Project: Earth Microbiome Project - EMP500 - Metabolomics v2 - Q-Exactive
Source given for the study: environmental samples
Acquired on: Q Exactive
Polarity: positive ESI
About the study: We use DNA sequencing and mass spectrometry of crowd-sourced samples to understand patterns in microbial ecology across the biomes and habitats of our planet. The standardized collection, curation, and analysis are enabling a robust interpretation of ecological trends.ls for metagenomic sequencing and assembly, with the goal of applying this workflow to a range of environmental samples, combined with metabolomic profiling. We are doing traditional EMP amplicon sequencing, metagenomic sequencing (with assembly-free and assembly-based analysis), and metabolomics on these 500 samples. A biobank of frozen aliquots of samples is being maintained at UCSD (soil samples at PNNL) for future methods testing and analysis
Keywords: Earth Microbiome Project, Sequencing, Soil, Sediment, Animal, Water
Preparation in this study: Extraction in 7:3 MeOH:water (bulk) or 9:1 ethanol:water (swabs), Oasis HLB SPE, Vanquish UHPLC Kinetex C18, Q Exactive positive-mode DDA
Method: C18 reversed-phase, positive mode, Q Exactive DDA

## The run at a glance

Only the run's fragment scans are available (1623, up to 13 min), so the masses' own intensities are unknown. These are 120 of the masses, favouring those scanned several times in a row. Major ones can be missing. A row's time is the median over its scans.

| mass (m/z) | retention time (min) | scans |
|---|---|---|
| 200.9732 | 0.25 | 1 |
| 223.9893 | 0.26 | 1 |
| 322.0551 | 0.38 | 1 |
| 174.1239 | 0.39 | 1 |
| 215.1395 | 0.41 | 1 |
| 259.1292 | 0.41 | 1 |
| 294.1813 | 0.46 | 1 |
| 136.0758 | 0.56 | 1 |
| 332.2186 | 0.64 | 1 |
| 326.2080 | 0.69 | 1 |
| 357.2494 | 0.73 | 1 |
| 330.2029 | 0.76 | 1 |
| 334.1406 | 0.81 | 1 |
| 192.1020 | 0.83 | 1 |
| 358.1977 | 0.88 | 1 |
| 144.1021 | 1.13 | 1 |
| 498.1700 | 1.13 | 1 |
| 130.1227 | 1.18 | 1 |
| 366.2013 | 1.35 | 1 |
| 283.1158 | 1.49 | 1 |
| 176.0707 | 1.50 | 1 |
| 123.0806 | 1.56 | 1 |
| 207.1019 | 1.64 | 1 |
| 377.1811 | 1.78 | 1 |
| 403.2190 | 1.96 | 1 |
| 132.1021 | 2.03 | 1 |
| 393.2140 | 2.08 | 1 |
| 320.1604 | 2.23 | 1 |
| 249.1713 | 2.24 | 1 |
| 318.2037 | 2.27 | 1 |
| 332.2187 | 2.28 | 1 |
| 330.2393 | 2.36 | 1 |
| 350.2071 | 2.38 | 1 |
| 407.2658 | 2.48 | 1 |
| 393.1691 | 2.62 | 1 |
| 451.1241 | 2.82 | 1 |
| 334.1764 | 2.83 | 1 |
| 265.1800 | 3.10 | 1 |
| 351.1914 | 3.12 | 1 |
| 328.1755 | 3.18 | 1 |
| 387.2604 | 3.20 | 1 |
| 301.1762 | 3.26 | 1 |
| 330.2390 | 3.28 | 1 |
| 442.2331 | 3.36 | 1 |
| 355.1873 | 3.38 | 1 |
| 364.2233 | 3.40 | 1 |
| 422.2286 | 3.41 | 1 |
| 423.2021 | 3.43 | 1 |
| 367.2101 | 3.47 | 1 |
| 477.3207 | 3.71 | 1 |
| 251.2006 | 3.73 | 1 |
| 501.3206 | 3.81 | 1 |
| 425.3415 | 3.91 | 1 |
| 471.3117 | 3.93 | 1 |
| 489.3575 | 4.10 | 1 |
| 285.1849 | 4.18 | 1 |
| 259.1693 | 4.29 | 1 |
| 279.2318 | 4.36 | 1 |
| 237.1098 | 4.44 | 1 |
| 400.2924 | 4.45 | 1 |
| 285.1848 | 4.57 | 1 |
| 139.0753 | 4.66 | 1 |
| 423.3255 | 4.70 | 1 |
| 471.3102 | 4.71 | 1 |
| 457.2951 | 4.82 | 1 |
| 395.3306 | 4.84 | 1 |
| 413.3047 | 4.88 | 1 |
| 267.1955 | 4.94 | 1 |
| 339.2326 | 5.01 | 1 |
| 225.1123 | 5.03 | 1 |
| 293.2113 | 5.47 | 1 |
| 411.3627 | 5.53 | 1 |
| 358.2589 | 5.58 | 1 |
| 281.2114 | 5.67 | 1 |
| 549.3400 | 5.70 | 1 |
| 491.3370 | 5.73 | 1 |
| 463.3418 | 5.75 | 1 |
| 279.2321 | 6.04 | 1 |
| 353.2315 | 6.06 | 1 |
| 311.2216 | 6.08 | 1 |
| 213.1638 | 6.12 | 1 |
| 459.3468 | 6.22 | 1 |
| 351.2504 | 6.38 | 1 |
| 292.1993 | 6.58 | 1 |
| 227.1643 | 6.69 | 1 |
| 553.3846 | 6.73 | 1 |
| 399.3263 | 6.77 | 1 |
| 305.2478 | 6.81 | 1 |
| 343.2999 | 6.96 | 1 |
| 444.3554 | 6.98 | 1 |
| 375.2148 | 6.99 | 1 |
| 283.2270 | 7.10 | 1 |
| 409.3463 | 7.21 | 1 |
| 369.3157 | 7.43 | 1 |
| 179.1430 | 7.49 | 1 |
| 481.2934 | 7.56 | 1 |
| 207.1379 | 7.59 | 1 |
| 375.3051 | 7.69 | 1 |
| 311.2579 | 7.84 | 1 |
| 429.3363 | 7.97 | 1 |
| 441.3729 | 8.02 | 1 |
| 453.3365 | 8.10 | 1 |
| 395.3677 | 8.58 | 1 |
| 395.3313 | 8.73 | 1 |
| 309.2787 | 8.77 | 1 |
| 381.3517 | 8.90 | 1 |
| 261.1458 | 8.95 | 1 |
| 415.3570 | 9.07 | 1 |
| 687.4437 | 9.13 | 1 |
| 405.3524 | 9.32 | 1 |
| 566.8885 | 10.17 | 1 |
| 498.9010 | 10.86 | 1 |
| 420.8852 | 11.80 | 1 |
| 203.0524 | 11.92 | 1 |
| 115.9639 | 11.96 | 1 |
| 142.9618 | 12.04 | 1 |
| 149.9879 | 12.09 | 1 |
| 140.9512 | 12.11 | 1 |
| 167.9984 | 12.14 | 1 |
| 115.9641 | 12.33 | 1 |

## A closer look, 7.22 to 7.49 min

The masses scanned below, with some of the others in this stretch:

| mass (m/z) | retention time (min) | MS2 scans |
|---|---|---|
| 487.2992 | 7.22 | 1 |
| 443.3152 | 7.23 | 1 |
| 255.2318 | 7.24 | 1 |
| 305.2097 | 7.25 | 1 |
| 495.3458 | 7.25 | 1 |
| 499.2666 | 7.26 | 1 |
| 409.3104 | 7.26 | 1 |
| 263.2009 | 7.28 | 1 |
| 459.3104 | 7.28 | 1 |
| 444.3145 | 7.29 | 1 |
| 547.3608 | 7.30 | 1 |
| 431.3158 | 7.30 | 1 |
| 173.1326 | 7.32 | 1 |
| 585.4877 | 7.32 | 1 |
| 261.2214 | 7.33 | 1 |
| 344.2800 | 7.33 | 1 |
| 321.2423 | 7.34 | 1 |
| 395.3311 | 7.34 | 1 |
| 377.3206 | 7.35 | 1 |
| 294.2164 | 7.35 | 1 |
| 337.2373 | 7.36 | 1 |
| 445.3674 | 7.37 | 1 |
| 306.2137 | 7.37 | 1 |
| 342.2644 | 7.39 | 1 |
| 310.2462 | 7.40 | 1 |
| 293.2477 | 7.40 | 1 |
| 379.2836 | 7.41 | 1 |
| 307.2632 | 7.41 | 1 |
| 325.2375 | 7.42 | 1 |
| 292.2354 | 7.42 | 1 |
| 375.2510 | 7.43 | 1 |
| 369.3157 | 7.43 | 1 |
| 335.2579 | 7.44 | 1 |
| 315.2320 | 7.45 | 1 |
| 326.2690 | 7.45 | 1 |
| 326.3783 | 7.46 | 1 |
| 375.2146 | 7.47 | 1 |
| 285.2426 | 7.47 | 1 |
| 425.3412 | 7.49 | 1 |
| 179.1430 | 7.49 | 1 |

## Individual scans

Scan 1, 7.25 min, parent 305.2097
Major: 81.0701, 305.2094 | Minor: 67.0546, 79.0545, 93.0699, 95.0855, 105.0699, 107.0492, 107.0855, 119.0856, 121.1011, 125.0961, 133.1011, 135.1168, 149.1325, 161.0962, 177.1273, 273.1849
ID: Low-mass fragments fit 149.1325 C11H17+, 125.0961 C8H13O+, 119.0856 C9H11+, 107.0855 C8H11+, 107.0492 C7H7O+, 105.0699 C8H9+, 95.0855 C7H11+, 93.0699 C7H9+, 81.0701 C6H9+, 79.0545 C6H7+, 67.0546 C5H7+.

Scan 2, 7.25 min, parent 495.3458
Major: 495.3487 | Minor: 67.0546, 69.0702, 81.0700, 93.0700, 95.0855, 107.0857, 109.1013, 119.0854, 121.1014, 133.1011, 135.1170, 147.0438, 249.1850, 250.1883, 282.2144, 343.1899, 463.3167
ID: Tentative formulas, best first: C32H47O4+ 0.65. If C32H47O4+: fragment formulas: 343.1899 C21H27O4+, 249.1850 C16H25O2+, 147.0438 C9H7O2+, 119.0854 C9H11+, 109.1013 C8H13+, 107.0857 C8H11+, 95.0855 C7H11+, 93.0700 C7H9+, 81.0700 C6H9+, 69.0702 C5H9+, 67.0546 C5H7+. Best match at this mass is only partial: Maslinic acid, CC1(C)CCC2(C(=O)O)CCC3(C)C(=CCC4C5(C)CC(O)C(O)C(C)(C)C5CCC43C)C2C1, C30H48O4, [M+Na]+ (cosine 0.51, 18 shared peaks).

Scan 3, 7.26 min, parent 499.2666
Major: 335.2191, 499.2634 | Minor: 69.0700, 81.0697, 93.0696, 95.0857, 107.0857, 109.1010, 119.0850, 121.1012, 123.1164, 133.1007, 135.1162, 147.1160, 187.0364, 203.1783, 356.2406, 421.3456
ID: Low-mass fragments fit 123.1164 C9H15+, 109.1010 C8H13+, 107.0857 C8H11+, 95.0857 C7H11+, 93.0696 C7H9+, 81.0697 C6H9+, 69.0700 C5H9+.

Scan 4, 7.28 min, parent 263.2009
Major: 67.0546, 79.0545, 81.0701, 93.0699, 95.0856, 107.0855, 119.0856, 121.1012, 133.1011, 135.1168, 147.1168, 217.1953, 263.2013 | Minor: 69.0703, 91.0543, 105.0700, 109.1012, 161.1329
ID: The ion is C17H27O2+.
Peaks: 67.0546 C5H7+; 69.0703 C5H9+; 79.0545 C6H7+; 81.0701 C6H9+; 91.0543 C7H7+; 93.0699 C7H9+; 95.0856 C7H11+; 105.0700 C8H9+; 107.0855 C8H11+; 109.1012 C8H13+; 119.0856 C9H11+; 161.1329 C12H17+; 217.1953 C16H25+ loss of CH2O2; 263.2013 precursor

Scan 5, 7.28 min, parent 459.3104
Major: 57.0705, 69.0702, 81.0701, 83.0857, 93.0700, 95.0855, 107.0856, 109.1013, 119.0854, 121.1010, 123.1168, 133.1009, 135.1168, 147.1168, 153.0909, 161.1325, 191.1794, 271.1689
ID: The ion is C28H43O5+.
Peaks: 57.0705 C4H9+; 69.0702 C5H9+; 81.0701 C6H9+; 83.0857 C6H11+; 93.0700 C7H9+; 95.0855 C7H11+; 107.0856 C8H11+; 109.1013 C8H13+; 119.0854 C9H11+; 123.1168 C9H15+; 153.0909 C9H13O2+; 161.1325 C12H17+; 191.1794 C14H23+; 271.1689 C18H23O2+

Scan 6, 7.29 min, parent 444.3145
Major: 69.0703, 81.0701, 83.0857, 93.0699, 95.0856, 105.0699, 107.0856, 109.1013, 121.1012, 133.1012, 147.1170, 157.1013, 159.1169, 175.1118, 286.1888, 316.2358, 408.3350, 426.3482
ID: Tentative formulas, best first: C24H46NO4S+ 0.72; C27H43ClN3+ 0.09. The first would be C24H45NO4S as [M+H]+. If C24H46NO4S+: assigned product ions: 175.1118 C12H15O+, 157.1013 C12H13+, 109.1013 C8H13+, 107.0856 C8H11+, 105.0699 C8H9+, 95.0856 C7H11+, 93.0699 C7H9+, 83.0857 C6H11+, 81.0701 C6H9+, 69.0703 C5H9+.

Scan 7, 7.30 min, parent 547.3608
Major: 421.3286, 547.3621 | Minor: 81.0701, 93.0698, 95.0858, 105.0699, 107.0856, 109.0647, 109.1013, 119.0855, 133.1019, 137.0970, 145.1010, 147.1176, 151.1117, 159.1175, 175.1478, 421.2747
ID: Best ion formula, uncertain: C30H52NaO7+.
Peaks: 81.0701 C6H9+; 93.0698 C7H9+; 95.0858 C7H11+; 105.0699 C8H9+; 107.0856 C8H11+; 109.0647 C7H9O+; 109.1013 C8H13+; 119.0855 C9H11+; 137.0970 C9H13O+; 151.1117 C10H15O+; 175.1478 C13H19+; 421.3286 C24H46NaO4+; 547.3621 precursor

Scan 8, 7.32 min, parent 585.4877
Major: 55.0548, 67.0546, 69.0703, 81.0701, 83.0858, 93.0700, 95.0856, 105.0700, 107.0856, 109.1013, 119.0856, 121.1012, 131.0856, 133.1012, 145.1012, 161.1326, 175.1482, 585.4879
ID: The ion is C38H65O4+.
Peaks: 55.0548 C4H7+; 67.0546 C5H7+; 69.0703 C5H9+; 81.0701 C6H9+; 83.0858 C6H11+; 93.0700 C7H9+; 95.0856 C7H11+; 105.0700 C8H9+; 107.0856 C8H11+; 109.1013 C8H13+; 119.0856 C9H11+; 161.1326 C12H17+; 175.1482 C13H19+; 585.4879 precursor

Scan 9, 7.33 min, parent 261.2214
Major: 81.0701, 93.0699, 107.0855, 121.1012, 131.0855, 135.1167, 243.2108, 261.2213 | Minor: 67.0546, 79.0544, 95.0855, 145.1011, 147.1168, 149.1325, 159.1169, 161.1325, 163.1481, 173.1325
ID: Tentatively the lipid FA 18:3 (C18H30O2, [M+H-H2O]+).
Peaks: 67.0546 C5H7+; 79.0544 C6H7+; 81.0701 C6H9+; 93.0699 C7H9+; 95.0855 C7H11+; 107.0855 C8H11+; 149.1325 C11H17+; 161.1325 C12H17+; 163.1481 C12H19+ loss of C6H10O; 173.1325 C13H17+ loss of C5H12O; 243.2108 C18H27+ loss of H2O; 261.2213 precursor

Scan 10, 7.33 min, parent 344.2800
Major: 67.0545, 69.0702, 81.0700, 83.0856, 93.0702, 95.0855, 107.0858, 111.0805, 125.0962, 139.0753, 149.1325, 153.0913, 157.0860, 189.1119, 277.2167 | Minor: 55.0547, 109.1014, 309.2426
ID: The ion is C19H38NO4+.
Peaks: 55.0547 C4H7+; 67.0545 C5H7+; 69.0702 C5H9+; 81.0700 C6H9+; 83.0856 C6H11+; 93.0702 C7H9+; 95.0855 C7H11+; 107.0858 C8H11+; 109.1014 C8H13+; 111.0805 C7H11O+; 125.0962 C8H13O+; 139.0753 C8H11O2+; 149.1325 C11H17+; 153.0913 C9H13O2+; 157.0860 C8H13O3+; 189.1119 C9H17O4+; 277.2167 C18H29O2+; 309.2426 C19H33O3+ loss of H2O + NH3

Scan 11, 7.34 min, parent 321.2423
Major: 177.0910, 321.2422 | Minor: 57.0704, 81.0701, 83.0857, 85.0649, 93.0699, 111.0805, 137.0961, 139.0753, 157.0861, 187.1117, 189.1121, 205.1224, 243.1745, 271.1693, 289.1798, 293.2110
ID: The ion is C20H33O3+. A better scan would help confirm this.
Peaks: 57.0704 C4H9+; 81.0701 C6H9+; 83.0857 C6H11+; 85.0649 C5H9O+; 93.0699 C7H9+; 111.0805 C7H11O+; 137.0961 C9H13O+; 139.0753 C8H11O2+; 157.0861 C8H13O3+; 177.0910 C11H13O2+; 205.1224 C13H17O2+; 243.1745 C17H23O+; 293.2110 C18H29O3+ loss of C2H4; 321.2422 precursor

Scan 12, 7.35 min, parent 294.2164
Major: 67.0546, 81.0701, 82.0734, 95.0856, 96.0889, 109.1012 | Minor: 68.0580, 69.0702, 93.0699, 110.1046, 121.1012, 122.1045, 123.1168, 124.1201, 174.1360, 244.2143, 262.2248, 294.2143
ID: Low-mass fragments fit 123.1168 C9H15+, 109.1012 C8H13+, 95.0856 C7H11+, 93.0699 C7H9+, 81.0701 C6H9+, 69.0702 C5H9+, 67.0546 C5H7+.

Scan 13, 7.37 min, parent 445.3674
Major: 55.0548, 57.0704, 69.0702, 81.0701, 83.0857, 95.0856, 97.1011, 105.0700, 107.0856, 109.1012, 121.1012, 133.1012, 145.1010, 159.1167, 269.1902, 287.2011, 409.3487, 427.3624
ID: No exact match. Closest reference: cholestan-6-oxo-3,5-diol (LMST01010126), CC(C)CCCC(C)C1CCC2C3CC(=O)C4(O)CC(O)CCC4(C)C3CCC12C ([M+H-H2O]+ 401.3414), shifted by +44.0262 (+C2H4O). Ion formula C29H49O3+. The scaffold is a hypothesis.
Peaks: 55.0548 C4H7+; 57.0704 C4H9+; 69.0702 C5H9+; 81.0701 C6H9+; 83.0857 C6H11+; 95.0856 C7H11+; 97.1011 C7H13+; 105.0700 C8H9+; 107.0856 C8H11+; 109.1012 C8H13+

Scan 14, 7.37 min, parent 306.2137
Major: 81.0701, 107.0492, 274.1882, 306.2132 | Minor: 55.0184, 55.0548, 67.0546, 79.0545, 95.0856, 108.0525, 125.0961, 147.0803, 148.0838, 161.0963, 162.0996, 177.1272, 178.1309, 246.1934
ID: Mass differences fit CH4O to 274.1882, C2H4O2 to 246.1934. Low-mass fragments fit 125.0961 C8H13O+, 95.0856 C7H11+, 81.0701 C6H9+, 79.0545 C6H7+, 67.0546 C5H7+, 55.0548 C4H7+, 55.0184 C3H3O+.

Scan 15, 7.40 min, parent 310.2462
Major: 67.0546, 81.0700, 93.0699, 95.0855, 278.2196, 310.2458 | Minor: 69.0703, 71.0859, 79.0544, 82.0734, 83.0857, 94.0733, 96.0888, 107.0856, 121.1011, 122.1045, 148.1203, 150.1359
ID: The ion is C19H33O3+. The selected precursor is its M+1 isotope peak.

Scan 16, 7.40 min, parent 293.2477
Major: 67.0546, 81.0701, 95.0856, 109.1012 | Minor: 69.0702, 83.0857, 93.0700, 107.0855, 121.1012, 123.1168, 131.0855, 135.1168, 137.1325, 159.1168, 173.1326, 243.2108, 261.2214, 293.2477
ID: Tentatively the lipid FA 18:3 methyl ester (C19H32O2, [M+H]+).
Peaks: 67.0546 C5H7+; 69.0702 C5H9+; 81.0701 C6H9+; 83.0857 C6H11+; 93.0700 C7H9+; 95.0856 C7H11+; 107.0855 C8H11+; 109.1012 C8H13+; 123.1168 C9H15+; 137.1325 C10H17+; 243.2108 C18H27+; 261.2214 C18H29O+ loss of CH4O; 293.2477 precursor

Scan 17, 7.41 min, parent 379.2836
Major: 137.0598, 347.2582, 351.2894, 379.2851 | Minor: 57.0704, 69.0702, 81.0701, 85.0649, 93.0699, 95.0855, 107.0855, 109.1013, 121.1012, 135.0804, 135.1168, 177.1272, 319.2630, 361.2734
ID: The ion is C23H39O4+.
Peaks: 57.0704 C4H9+; 69.0702 C5H9+; 81.0701 C6H9+; 85.0649 C5H9O+; 93.0699 C7H9+; 95.0855 C7H11+; 107.0855 C8H11+; 109.1013 C8H13+; 135.0804 C9H11O+; 137.0598 C8H9O2+; 177.1272 C12H17O+; 319.2630 C21H35O2+ loss of C2H4O2; 347.2582 C22H35O3+ loss of CH4O; 351.2894 C22H39O3+ loss of CO; 361.2734 C23H37O3+ loss of H2O; 379.2851 precursor

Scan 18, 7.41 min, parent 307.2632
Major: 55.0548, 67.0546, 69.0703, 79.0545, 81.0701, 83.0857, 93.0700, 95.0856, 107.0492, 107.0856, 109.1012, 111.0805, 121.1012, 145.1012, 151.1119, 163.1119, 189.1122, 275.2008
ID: The ion is C20H35O2+.
Peaks: 55.0548 C4H7+; 67.0546 C5H7+; 69.0703 C5H9+; 79.0545 C6H7+; 81.0701 C6H9+; 83.0857 C6H11+; 93.0700 C7H9+; 95.0856 C7H11+; 107.0492 C7H7O+; 107.0856 C8H11+; 109.1012 C8H13+; 111.0805 C7H11O+; 151.1119 C10H15O+; 163.1119 C11H15O+

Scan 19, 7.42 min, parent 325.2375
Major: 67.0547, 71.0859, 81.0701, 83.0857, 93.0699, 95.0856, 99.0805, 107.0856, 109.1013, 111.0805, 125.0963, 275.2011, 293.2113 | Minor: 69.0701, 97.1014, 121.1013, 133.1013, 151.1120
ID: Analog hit: FA 18:3;O | [M+H]+ | delta +30.0106 | +CH2O. Ion C19H33O4+, neutral C19H32O4. The formula is firmer than the structure.
Peaks: 67.0547 C5H7+; 69.0701 C5H9+; 71.0859 C5H11+; 81.0701 C6H9+; 83.0857 C6H11+; 93.0699 C7H9+; 95.0856 C7H11+; 97.1014 C7H13+; 99.0805 C6H11O+; 107.0856 C8H11+; 109.1013 C8H13+; 111.0805 C7H11O+; 125.0963 C8H13O+; 151.1120 C10H15O+

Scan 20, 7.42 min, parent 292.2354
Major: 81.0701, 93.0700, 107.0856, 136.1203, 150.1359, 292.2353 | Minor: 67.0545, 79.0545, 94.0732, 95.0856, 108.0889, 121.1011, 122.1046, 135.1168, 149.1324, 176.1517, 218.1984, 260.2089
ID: The ion is C19H31O2+. The selected precursor is its M+1 isotope peak.

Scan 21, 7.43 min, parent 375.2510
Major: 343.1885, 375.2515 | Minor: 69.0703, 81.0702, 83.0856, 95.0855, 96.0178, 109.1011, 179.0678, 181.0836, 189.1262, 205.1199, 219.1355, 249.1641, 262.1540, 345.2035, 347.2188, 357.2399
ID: Ion C21H36NaO4+, likely [M+Na]+ of C21H36O4; structure open.
Peaks: 69.0703 C5H9+; 81.0702 C6H9+; 83.0856 C6H11+; 95.0855 C7H11+; 109.1011 C8H13+; 179.0678 C8H12NaO3+; 181.0836 C8H14NaO3+; 205.1199 C11H18NaO2+; 219.1355 C12H20NaO2+; 345.2035 C19H30NaO4+ loss of C2H6; 347.2188 C19H32NaO4+ loss of C2H4; 357.2399 C21H34NaO3+ loss of H2O; 375.2515 precursor

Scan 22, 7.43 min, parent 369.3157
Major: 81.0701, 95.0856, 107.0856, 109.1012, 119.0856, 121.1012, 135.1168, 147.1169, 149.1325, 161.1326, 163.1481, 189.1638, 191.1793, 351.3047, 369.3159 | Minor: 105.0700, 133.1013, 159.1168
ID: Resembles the [M+H-H2O]+ spectrum of 24(S)-hydroxycholesterol (CC(C)C(O)CCC(C)C1CCC2C3CC=C4CC(O)CCC4(C)C3CCC12C, m/z 385.3465); the precursor differs by -CH4. That gives C26H41O+.
Peaks: 81.0701 C6H9+; 95.0856 C7H11+; 105.0700 C8H9+; 107.0856 C8H11+; 109.1012 C8H13+; 119.0856 C9H11+; 149.1325 C11H17+; 161.1326 C12H17+; 163.1481 C12H19+; 189.1638 C14H21+; 191.1793 C14H23+; 351.3047 C26H39+ loss of H2O; 369.3159 precursor

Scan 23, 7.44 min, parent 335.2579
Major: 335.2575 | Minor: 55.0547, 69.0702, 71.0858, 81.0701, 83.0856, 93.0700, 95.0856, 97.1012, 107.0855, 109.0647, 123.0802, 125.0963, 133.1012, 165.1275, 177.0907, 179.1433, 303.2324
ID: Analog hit: FA 18:3;O2 | [M+H-H2O]+ | delta +42.0470 | +C3H6. Ion formula C21H35O3+. The scaffold is a hypothesis.
Peaks: 55.0547 C4H7+; 69.0702 C5H9+; 81.0701 C6H9+; 83.0856 C6H11+; 93.0700 C7H9+; 95.0856 C7H11+; 97.1012 C7H13+; 107.0855 C8H11+; 109.0647 C7H9O+; 123.0802 C8H11O+; 125.0963 C8H13O+; 165.1275 C11H17O+; 179.1433 C12H19O+; 335.2575 precursor

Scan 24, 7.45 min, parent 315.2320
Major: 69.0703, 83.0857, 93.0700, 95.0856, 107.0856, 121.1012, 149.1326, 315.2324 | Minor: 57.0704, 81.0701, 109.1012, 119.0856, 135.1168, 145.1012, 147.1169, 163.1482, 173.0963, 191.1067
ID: The ion is C21H31O2+.
Peaks: 57.0704 C4H9+; 69.0703 C5H9+; 81.0701 C6H9+; 83.0857 C6H11+; 93.0700 C7H9+; 95.0856 C7H11+; 107.0856 C8H11+; 109.1012 C8H13+; 119.0856 C9H11+; 149.1326 C11H17+; 163.1482 C12H19+; 173.0963 C12H13O+; 191.1067 C12H15O2+; 315.2324 precursor

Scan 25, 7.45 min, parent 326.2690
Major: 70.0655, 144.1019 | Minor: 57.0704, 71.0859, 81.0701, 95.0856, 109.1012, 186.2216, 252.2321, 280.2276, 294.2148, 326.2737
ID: The ion is C19H36NO3+. Likely class: Carboxylic acids and derivatives.
Structure candidates for C19H35NO3 [M+H]+, most likely first: ethyl 1-dodecanoylpyrrolidine-2-carboxylate, CCCCCCCCCCCC(=O)N1CCCC1C(=O)OCC 0.07; 1-tetradecanoylpyrrolidine-2-carboxylic acid, CCCCCCCCCCCCCC(=O)N1CCCC1C(=O)O 0.04; something else 0.89
Peaks: 57.0704 C4H9+; 70.0655 C4H8N+; 144.1019 C7H14NO2+; 186.2216 C12H28N+; 252.2321 C16H30NO+ loss of C3H6O2

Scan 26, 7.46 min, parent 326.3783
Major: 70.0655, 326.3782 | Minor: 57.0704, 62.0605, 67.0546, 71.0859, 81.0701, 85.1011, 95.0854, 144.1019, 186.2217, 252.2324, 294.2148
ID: The ion is C22H48N+.

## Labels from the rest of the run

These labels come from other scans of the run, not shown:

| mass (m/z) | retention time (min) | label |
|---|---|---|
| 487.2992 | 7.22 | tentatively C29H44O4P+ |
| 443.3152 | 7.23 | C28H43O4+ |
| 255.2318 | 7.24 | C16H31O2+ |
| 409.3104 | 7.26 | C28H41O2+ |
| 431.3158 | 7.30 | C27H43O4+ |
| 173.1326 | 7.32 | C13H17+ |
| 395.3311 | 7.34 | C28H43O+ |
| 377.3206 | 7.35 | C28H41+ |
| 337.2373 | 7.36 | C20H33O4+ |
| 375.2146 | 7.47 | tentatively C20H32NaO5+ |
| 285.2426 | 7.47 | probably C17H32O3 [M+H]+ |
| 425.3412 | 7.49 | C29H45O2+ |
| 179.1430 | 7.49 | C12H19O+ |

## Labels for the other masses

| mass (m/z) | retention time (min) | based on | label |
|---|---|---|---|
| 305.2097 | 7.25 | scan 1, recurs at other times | not assigned (perhaps background, or a peak's tail) |
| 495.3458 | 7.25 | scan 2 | not assigned |
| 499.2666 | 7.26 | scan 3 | not assigned |
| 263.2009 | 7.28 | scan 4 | C17H27O2+ |
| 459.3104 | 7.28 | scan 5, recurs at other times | C28H43O5+ (perhaps background, or a peak's tail) |
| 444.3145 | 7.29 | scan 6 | not assigned |
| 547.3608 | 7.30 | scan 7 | tentatively C30H52NaO7+ |
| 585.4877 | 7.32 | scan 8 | C38H65O4+ |
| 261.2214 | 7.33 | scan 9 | tentatively FA 18:3, C18H30O2 [M+H-H2O]+ |
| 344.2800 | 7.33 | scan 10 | C19H38NO4+ |
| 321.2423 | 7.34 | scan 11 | probably C20H33O3+ |
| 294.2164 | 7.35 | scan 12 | not assigned |
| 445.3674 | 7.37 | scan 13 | C29H49O3+ |
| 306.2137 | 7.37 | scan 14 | not assigned |
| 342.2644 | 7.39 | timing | probably [M+NH4]+ of the molecule that gives 325.2375 (C19H32O4) |
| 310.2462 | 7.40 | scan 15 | perhaps an isotope peak of C19H33O3+ |
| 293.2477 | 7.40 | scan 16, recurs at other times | tentatively FA 18:3 methyl ester, C19H32O2 [M+H]+ (perhaps background, or a peak's tail) |
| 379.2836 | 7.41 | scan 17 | C23H39O4+ |
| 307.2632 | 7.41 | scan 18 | C20H35O2+ |
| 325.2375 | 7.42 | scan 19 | probably C19H32O4 [M+H]+ |
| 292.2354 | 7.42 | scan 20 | perhaps an isotope peak of C19H31O2+ |
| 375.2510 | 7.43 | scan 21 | probably C21H36O4 [M+Na]+ |
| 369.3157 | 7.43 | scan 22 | C26H41O+ |
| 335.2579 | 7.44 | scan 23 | C21H35O3+ |
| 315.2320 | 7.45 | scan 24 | C21H31O2+ |
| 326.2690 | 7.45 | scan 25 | C19H36NO3+ |
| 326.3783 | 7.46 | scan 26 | probably C22H48N+ |

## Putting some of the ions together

- At 7.42 min, 2 masses probably come from one molecule, C19H32O4: 325.2375 [M+H]+ and 342.2644 [M+NH4]+.